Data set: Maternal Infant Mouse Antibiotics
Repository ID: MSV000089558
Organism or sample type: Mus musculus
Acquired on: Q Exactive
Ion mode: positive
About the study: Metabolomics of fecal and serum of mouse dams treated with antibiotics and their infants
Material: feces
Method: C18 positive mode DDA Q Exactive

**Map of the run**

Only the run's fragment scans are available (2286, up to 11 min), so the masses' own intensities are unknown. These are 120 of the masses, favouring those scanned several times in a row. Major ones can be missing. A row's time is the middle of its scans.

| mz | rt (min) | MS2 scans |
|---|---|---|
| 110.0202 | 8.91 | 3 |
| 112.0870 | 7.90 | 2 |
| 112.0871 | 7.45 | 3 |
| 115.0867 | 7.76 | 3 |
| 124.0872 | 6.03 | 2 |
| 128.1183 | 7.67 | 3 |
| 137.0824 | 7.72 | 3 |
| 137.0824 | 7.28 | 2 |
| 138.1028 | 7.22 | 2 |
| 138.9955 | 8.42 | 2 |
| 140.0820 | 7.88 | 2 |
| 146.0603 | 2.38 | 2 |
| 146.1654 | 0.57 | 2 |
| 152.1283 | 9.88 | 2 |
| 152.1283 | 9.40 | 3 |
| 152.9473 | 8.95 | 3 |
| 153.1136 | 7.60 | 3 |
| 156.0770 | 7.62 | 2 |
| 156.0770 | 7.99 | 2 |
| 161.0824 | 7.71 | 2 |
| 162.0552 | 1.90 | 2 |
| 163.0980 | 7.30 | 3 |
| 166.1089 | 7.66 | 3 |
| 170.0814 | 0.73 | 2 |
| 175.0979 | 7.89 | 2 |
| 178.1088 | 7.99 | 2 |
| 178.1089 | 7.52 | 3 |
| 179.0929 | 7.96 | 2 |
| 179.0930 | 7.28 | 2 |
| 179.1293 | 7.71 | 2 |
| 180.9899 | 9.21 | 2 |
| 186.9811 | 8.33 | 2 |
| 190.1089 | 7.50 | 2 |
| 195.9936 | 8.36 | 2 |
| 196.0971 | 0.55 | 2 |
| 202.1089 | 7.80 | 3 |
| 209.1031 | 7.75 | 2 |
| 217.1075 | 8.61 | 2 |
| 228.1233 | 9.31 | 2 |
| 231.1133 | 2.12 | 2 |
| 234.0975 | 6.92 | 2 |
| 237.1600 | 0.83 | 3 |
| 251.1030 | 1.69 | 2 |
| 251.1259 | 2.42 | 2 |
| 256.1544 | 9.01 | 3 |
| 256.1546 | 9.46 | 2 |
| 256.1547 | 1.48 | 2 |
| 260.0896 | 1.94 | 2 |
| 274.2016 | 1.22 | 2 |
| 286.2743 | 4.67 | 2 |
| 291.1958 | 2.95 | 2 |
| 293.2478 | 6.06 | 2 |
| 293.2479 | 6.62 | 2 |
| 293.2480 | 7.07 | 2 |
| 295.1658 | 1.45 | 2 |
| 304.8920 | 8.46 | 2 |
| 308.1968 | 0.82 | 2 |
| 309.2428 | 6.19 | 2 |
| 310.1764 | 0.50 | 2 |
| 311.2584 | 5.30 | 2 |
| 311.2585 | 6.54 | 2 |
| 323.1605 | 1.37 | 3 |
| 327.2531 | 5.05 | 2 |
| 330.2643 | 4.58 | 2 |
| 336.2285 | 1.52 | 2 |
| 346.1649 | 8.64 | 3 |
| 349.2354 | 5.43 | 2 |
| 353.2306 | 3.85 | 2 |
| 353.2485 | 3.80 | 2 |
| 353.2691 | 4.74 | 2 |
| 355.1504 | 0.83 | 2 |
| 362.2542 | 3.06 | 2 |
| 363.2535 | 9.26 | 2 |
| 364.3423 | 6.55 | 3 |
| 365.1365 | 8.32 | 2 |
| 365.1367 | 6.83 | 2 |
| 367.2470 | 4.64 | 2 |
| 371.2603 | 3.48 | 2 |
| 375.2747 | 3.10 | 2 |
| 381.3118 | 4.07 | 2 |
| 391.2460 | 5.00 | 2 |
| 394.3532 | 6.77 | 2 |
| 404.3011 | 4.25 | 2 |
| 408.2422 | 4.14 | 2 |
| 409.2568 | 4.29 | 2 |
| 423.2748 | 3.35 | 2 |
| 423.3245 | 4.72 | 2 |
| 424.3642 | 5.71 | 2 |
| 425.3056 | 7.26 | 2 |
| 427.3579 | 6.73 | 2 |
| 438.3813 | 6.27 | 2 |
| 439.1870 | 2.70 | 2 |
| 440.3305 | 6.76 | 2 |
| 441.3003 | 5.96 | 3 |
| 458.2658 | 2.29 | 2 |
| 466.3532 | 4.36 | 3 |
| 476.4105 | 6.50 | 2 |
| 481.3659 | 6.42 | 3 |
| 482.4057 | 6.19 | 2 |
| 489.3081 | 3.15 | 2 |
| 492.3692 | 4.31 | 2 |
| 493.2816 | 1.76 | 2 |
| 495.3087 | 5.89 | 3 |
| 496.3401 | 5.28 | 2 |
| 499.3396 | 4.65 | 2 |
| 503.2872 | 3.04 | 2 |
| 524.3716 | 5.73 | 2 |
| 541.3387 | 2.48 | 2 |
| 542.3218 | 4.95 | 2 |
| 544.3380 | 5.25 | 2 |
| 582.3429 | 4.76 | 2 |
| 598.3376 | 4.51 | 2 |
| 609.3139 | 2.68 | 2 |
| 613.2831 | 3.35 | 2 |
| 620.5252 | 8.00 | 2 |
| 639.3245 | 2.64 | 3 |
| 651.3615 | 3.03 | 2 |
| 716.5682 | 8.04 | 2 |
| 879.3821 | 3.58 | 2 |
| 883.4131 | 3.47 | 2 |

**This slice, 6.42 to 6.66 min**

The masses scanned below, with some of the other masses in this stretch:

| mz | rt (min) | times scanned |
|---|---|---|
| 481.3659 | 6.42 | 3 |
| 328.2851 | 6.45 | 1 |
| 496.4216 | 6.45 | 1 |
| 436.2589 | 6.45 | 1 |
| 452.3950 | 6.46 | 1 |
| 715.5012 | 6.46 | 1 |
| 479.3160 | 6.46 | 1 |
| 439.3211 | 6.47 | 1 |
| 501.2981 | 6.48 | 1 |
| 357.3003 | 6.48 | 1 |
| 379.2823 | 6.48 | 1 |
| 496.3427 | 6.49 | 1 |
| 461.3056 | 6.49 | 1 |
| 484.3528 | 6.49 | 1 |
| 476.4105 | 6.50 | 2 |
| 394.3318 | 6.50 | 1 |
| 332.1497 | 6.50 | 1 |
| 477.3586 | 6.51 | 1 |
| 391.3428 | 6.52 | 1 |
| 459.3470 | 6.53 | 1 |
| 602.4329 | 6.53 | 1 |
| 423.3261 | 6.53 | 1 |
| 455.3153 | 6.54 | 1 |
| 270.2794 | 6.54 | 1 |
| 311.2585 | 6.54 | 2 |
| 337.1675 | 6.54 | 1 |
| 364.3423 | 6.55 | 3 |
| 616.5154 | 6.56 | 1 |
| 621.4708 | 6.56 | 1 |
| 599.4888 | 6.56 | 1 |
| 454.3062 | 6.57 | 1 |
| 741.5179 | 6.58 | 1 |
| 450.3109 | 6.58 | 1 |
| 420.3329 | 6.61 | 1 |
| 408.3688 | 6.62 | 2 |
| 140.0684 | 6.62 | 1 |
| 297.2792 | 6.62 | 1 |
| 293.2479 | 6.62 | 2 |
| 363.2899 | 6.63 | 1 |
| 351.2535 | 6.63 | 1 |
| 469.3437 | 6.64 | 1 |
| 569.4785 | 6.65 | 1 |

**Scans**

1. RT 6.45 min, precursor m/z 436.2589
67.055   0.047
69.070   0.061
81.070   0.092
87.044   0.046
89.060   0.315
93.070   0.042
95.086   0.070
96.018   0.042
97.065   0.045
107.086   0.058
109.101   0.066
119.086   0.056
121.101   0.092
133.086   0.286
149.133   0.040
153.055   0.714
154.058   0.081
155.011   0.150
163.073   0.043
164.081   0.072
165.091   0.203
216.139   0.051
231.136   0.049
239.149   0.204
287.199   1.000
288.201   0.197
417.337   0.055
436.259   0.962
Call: Low-mass fragments fit 165.091 C10H13O2+, 153.055 C8H9O3+, 133.086 C6H13O3+, 89.060 C4H9O2+, 81.070 C6H9+. Commonly read as 133.086 (polyethylene glycol unit), 89.060 (polyethylene glycol unit), though other structures fit.

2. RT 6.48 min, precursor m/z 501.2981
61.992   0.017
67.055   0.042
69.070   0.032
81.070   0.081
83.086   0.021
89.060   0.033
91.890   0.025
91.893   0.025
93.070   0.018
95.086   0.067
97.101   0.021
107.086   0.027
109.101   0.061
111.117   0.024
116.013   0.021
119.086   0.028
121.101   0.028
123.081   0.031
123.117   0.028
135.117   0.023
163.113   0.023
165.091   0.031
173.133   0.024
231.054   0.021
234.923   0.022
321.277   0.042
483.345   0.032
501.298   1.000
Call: Likely formula C31H42O4 ([M+Na]+, ion C31H42NaO4+). Another ion of the same compound would help confirm this. Estimated probability 0.84.

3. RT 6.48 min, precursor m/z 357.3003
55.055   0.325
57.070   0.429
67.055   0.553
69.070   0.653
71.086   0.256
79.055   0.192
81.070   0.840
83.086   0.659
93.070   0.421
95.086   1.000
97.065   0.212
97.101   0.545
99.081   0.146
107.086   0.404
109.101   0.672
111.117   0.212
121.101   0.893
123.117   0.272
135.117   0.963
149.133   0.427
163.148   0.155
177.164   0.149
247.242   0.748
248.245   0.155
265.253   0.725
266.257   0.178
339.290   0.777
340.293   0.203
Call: Neutral losses: H2O to 339.290. Assigned product ions: 135.117 C10H15+, 95.086 C7H11+, 81.070 C6H9+. A weak lead: MG 18:1, C21H40O4, [M+H]+. Estimated probability 0.50.

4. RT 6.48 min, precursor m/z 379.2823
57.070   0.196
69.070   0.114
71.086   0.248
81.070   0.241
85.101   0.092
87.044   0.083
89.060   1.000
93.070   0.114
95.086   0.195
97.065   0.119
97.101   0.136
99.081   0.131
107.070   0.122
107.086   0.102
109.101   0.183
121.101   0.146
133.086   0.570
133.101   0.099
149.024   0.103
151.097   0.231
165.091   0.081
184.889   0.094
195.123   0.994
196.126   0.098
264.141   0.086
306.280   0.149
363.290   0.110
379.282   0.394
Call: Comes out with scan 3, and the two masses fit one molecule, C21H40O4, as [M+H]+ there and [M+Na]+ here. The ion is then C21H40NaO4+.

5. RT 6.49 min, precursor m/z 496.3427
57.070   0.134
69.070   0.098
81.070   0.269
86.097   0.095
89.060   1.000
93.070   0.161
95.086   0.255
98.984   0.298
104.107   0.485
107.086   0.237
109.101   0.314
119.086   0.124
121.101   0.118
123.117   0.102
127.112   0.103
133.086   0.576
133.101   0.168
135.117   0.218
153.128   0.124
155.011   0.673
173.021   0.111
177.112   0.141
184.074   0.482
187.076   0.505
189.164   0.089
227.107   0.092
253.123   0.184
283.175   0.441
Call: Comes out with scan 2, and together they fit one molecule, C31H42O4, as [M+Na]+ there and [M+NH4]+ here. Without that clue: Low-mass fragments fit 133.086 C6H13O3+, 109.101 C8H13+, 104.107 C5H14NO+, 89.060 C4H9O2+, 81.070 C6H9+. Commonly read as 133.086 (polyethylene glycol unit), 104.107 (choline), 89.060 (polyethylene glycol unit), though other structures fit.

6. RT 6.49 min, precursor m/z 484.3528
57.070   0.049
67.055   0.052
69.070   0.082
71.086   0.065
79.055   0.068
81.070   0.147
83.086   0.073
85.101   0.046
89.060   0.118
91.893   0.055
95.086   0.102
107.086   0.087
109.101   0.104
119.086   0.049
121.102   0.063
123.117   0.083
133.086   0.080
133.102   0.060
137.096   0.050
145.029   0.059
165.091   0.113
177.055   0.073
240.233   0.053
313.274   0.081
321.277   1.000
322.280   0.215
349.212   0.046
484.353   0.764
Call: Low-mass fragments fit 109.101 C8H13+, 107.086 C8H11+, 95.086 C7H11+, 89.060 C4H9O2+, 81.070 C6H9+.

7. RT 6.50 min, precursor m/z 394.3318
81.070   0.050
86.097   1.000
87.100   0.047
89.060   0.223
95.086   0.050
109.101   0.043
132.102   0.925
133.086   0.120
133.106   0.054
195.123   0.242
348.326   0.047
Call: Peaks explained: 132.102 C6H14NO2+, 86.097 C5H12N+, 81.070 C6H9+. A weak lead: FA 18:2 amide of leucine, C24H43NO3, [M+H]+. Estimated probability 0.62.

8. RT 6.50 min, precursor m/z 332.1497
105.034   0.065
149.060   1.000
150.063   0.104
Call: Assigned ions: 149.060 C9H9O2+, 105.034 C7H5O+. [M+NH4]+ of C18H18O5; probably Diethylene glycol dibenzoate, O=C(OCCOCCOC(=O)c1ccccc1)c1ccccc1 or a near isomer. Estimated probability 0.89. Likely class: Benzene and substituted derivatives.
Chance of each structure for C18H18O5 [M+NH4]+: Diethylene glycol dibenzoate, O=C(OCCOCCOC(=O)c1ccccc1)c1ccccc1 0.49; other 0.51

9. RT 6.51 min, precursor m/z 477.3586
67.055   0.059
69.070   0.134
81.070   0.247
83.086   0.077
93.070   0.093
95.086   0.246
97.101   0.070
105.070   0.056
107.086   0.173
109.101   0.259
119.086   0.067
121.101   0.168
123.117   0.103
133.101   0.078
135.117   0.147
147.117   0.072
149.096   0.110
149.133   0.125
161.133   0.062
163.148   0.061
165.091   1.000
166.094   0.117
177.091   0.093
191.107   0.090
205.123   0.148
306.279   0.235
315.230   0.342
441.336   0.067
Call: Assigned product ions: 165.091 C10H13O2+, 109.101 C8H13+, 81.070 C6H9+. Likely formula C29H48O5 ([M+H]+, ion C29H49O5+). Estimated probability 0.84. Likely class: Prenol lipids.
Chance of each structure for C29H48O5 [M+H]+: CC1=C(C)C(=O)C(CCC(C)(O)CCCC(C)CCCC(C)CCCC(C)C(=O)O)=C(C)C1=O 0.20; other 0.80

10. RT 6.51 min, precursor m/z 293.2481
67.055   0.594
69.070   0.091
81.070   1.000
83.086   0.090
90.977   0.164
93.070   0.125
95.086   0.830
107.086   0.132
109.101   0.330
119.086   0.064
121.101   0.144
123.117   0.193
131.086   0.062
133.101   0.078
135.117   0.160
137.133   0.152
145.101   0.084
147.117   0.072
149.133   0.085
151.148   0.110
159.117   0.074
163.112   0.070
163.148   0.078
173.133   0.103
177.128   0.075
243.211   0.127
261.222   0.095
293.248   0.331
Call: Fragments: 109.101 C8H13+, 95.086 C7H11+, 81.070 C6H9+, 67.055 C5H7+. A weak lead: FA 18:3 methyl ester, C19H32O2, [M+H]+. Estimated probability 0.84.

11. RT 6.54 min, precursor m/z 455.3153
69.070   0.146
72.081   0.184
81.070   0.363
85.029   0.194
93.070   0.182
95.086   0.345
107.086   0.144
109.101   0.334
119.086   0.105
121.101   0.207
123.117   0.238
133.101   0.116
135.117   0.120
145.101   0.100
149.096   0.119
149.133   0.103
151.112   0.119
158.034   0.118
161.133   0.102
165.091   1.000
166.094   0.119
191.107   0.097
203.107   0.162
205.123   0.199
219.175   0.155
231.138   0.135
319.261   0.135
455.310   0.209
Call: Assigned product ions: 165.091 C10H13O2+, 95.086 C7H11+, 81.070 C6H9+. [M+H]+ of C29H42O4; a weak lead is 13'-carboxy-alpha-tocotrienol, CC(=CCCC(C)=CCCC1(C)CCc2c(C)c(O)c(C)c(C)c2O1)CCC=C(C)C(=O)O or something close to it. Estimated probability 0.51. Likely class: Prenol lipids.
Chance of each structure for C29H42O4 [M+H]+: 13'-carboxy-alpha-tocotrienol, CC(=CCCC(C)=CCCC1(C)CCc2c(C)c(O)c(C)c(C)c2O1)CCC=C(C)C(=O)O 0.34; CC(=CCCC1(C)CCc2cc(O)c(C)c(C)c2O1)CCC=C(C)CC(C)C=C(C)C(=O)O 0.07; other 0.59

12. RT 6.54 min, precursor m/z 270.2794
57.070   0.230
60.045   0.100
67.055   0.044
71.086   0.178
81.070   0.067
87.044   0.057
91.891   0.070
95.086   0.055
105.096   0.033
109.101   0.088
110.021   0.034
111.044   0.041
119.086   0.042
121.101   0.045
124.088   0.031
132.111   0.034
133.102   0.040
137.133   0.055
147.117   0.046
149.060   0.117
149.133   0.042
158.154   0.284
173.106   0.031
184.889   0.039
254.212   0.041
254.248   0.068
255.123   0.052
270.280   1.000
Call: Assigned product ions: 254.248 C16H32NO+, 158.154 C9H20NO+, 109.101 C8H13+, 71.086 C5H11+, 60.045 C2H6NO+, 57.070 C4H9+. Likely formula C17H35NO ([M+H]+, ion C17H36NO+). Estimated probability 0.78.

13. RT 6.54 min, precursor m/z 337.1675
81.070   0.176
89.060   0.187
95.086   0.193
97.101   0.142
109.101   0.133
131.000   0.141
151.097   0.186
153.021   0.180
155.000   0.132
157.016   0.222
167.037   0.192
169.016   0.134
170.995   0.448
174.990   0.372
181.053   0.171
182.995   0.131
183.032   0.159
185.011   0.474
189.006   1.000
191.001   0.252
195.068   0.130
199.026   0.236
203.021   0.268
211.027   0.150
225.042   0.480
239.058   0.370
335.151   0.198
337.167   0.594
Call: Likely metal adduct ion. Estimated probability 0.88.

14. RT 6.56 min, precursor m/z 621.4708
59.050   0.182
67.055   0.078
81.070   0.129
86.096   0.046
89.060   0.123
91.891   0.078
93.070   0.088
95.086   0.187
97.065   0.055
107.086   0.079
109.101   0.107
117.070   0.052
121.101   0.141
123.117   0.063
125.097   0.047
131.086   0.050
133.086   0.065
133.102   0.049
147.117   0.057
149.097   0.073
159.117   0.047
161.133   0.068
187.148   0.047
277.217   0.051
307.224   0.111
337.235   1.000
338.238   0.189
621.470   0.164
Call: Fragment formulas: 337.235 C18H34NaO4+, 95.086 C7H11+. Tentative composition C35H66NaO7+.

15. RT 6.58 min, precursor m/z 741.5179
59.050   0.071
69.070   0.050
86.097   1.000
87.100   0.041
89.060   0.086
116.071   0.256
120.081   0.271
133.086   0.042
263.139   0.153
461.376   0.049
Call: Fragments: 120.081 C8H10N+, 86.097 C5H12N+. Likely formula C42H68N4O7 ([M+H]+, ion C42H69N4O7+). Estimated probability 0.77.

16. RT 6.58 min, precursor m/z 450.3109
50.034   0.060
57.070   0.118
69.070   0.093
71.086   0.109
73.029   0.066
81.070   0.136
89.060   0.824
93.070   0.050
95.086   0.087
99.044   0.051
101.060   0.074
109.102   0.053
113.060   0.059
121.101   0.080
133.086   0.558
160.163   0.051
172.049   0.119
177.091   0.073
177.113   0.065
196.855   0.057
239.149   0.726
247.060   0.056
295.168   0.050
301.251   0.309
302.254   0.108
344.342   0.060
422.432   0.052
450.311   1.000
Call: Low-mass fragments fit 133.086 C6H13O3+, 89.060 C4H9O2+, 81.070 C6H9+, 71.086 C5H11+, 69.070 C5H9+. Commonly read as 133.086 (polyethylene glycol unit), 89.060 (polyethylene glycol unit), though other structures fit.

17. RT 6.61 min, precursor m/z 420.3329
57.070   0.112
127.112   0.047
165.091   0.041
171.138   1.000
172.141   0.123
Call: Peaks explained: 171.138 C10H19O2+, 165.091 C10H13O2+, 127.112 C8H15O+, 57.070 C4H9+. Likely Triethylene glycol bis(2-ethylhexanoate), CCCCC(CC)C(=O)OCCOCCOCCOC(=O)C(CC)CCCC (C22H42O6, [M+NH4]+). Estimated probability 0.84.
Chance of each structure for C22H42O6 [M+NH4]+: Triethylene glycol bis(2-ethylhexanoate), CCCCC(CC)C(=O)OCCOCCOCCOC(=O)C(CC)CCCC 0.84; other 0.16

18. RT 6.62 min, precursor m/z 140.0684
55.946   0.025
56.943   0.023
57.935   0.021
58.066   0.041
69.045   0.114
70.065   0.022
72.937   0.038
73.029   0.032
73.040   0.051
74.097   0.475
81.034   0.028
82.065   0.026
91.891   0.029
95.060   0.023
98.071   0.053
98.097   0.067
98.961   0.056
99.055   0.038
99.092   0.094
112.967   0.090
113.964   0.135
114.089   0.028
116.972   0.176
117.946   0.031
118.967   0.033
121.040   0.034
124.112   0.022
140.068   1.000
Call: Low-mass fragments fit 99.055 C4H7N2O+, 98.071 C4H8N3+, 73.040 C2H5N2O+, 69.045 C3H5N2+, 58.066 C3H8N+.

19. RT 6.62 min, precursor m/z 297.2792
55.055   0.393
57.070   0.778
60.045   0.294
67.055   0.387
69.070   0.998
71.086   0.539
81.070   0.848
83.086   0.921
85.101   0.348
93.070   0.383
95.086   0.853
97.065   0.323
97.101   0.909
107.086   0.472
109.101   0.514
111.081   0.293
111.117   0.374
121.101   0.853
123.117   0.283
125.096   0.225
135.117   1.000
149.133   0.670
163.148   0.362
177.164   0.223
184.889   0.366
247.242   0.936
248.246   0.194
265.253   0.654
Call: Neutral losses: CH4O to 265.253. Fragment formulas: 247.242 C18H31+, 135.117 C10H15+, 69.070 C5H9+. A weak lead: FA 18:1 methyl ester, C19H36O2, [M+H]+. Estimated probability 0.64.

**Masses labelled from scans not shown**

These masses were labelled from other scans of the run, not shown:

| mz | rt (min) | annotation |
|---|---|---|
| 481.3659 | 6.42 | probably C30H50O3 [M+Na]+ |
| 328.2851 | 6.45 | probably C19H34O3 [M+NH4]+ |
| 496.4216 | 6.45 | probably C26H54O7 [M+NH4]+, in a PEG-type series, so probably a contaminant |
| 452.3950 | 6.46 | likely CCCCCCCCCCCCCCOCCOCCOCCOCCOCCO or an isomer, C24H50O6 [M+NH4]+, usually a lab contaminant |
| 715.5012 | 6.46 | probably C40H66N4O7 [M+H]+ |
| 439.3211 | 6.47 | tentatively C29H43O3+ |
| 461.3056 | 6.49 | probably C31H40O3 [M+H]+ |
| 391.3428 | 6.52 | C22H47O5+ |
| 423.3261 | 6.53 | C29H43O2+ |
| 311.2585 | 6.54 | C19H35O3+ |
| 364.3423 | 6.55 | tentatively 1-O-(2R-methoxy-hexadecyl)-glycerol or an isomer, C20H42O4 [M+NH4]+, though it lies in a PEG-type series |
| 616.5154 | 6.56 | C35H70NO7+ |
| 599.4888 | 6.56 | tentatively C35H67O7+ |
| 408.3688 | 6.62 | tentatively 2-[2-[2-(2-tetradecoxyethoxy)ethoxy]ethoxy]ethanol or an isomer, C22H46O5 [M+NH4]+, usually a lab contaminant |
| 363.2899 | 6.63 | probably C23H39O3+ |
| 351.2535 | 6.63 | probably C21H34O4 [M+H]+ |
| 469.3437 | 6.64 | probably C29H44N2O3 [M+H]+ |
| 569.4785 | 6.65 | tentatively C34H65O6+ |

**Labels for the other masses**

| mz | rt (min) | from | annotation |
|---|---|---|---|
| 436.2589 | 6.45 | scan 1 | unlabelled |
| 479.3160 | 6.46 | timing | probably [M+H]+ of the molecule that gives 501.2981 (C31H42O4) |
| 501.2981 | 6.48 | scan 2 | probably C31H42O4 [M+Na]+ |
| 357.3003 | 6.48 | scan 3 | tentatively MG 18:1, C21H40O4 [M+H]+ |
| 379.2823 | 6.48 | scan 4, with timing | probably [M+Na]+ of the molecule that gives 357.3003 (tentatively MG 18:1) |
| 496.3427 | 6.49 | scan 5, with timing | probably [M+NH4]+ of the molecule that gives 501.2981 (C31H42O4) |
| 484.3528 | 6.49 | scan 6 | unlabelled |
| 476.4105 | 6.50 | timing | probably [M+NH4]+ of the molecule that gives 481.3659 (C30H50O3) |
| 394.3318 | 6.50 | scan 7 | tentatively FA 18:2 amide of leucine, C24H43NO3 [M+H]+ |
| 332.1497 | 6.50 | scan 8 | likely Diethylene glycol dibenzoate or an isomer, C18H18O5 [M+NH4]+, usually a lab contaminant |
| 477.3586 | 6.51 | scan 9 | probably C29H48O5 [M+H]+ |
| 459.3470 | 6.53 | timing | probably [M+H-H2O]+ of the molecule that gives 477.3586 (C29H48O5) |
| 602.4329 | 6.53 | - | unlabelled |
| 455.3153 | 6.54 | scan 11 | tentatively 13'-carboxy-alpha-tocotrienol or an isomer, C29H42O4 [M+H]+ |
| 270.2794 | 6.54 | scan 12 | probably C17H35NO [M+H]+ |
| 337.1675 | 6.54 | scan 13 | probably a metal adduct ion |
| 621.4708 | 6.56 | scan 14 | tentatively C35H66NaO7+ |
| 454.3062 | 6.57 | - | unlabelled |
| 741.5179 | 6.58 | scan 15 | probably C42H68N4O7 [M+H]+ |
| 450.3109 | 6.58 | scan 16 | unlabelled |
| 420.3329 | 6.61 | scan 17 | likely Triethylene glycol bis(2-ethylhexanoate), C22H42O6 [M+NH4]+, usually a lab contaminant |
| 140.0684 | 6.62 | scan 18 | unlabelled |
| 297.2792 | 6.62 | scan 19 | tentatively FA 18:1 methyl ester, C19H36O2 [M+H]+ |
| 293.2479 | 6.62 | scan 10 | tentatively FA 18:3 methyl ester, C19H32O2 [M+H]+ |

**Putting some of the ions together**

- At 6.42 min, 2 masses probably come from one molecule, C30H50O3: 481.3659 [M+Na]+ and 476.4105 [M+NH4]+.
- At 6.48 min, 3 masses probably come from one molecule, C31H42O4: 501.2981 [M+Na]+, 479.3160 [M+H]+ and 496.3427 [M+NH4]+.
- At 6.48 min, 2 masses probably come from one molecule, tentatively MG 18:1 (C21H40O4): 357.3003 [M+H]+ and 379.2823 [M+Na]+.
- At 6.51 min, 2 masses probably come from one molecule, C29H48O5: 477.3586 [M+H]+ and 459.3470 [M+H-H2O]+.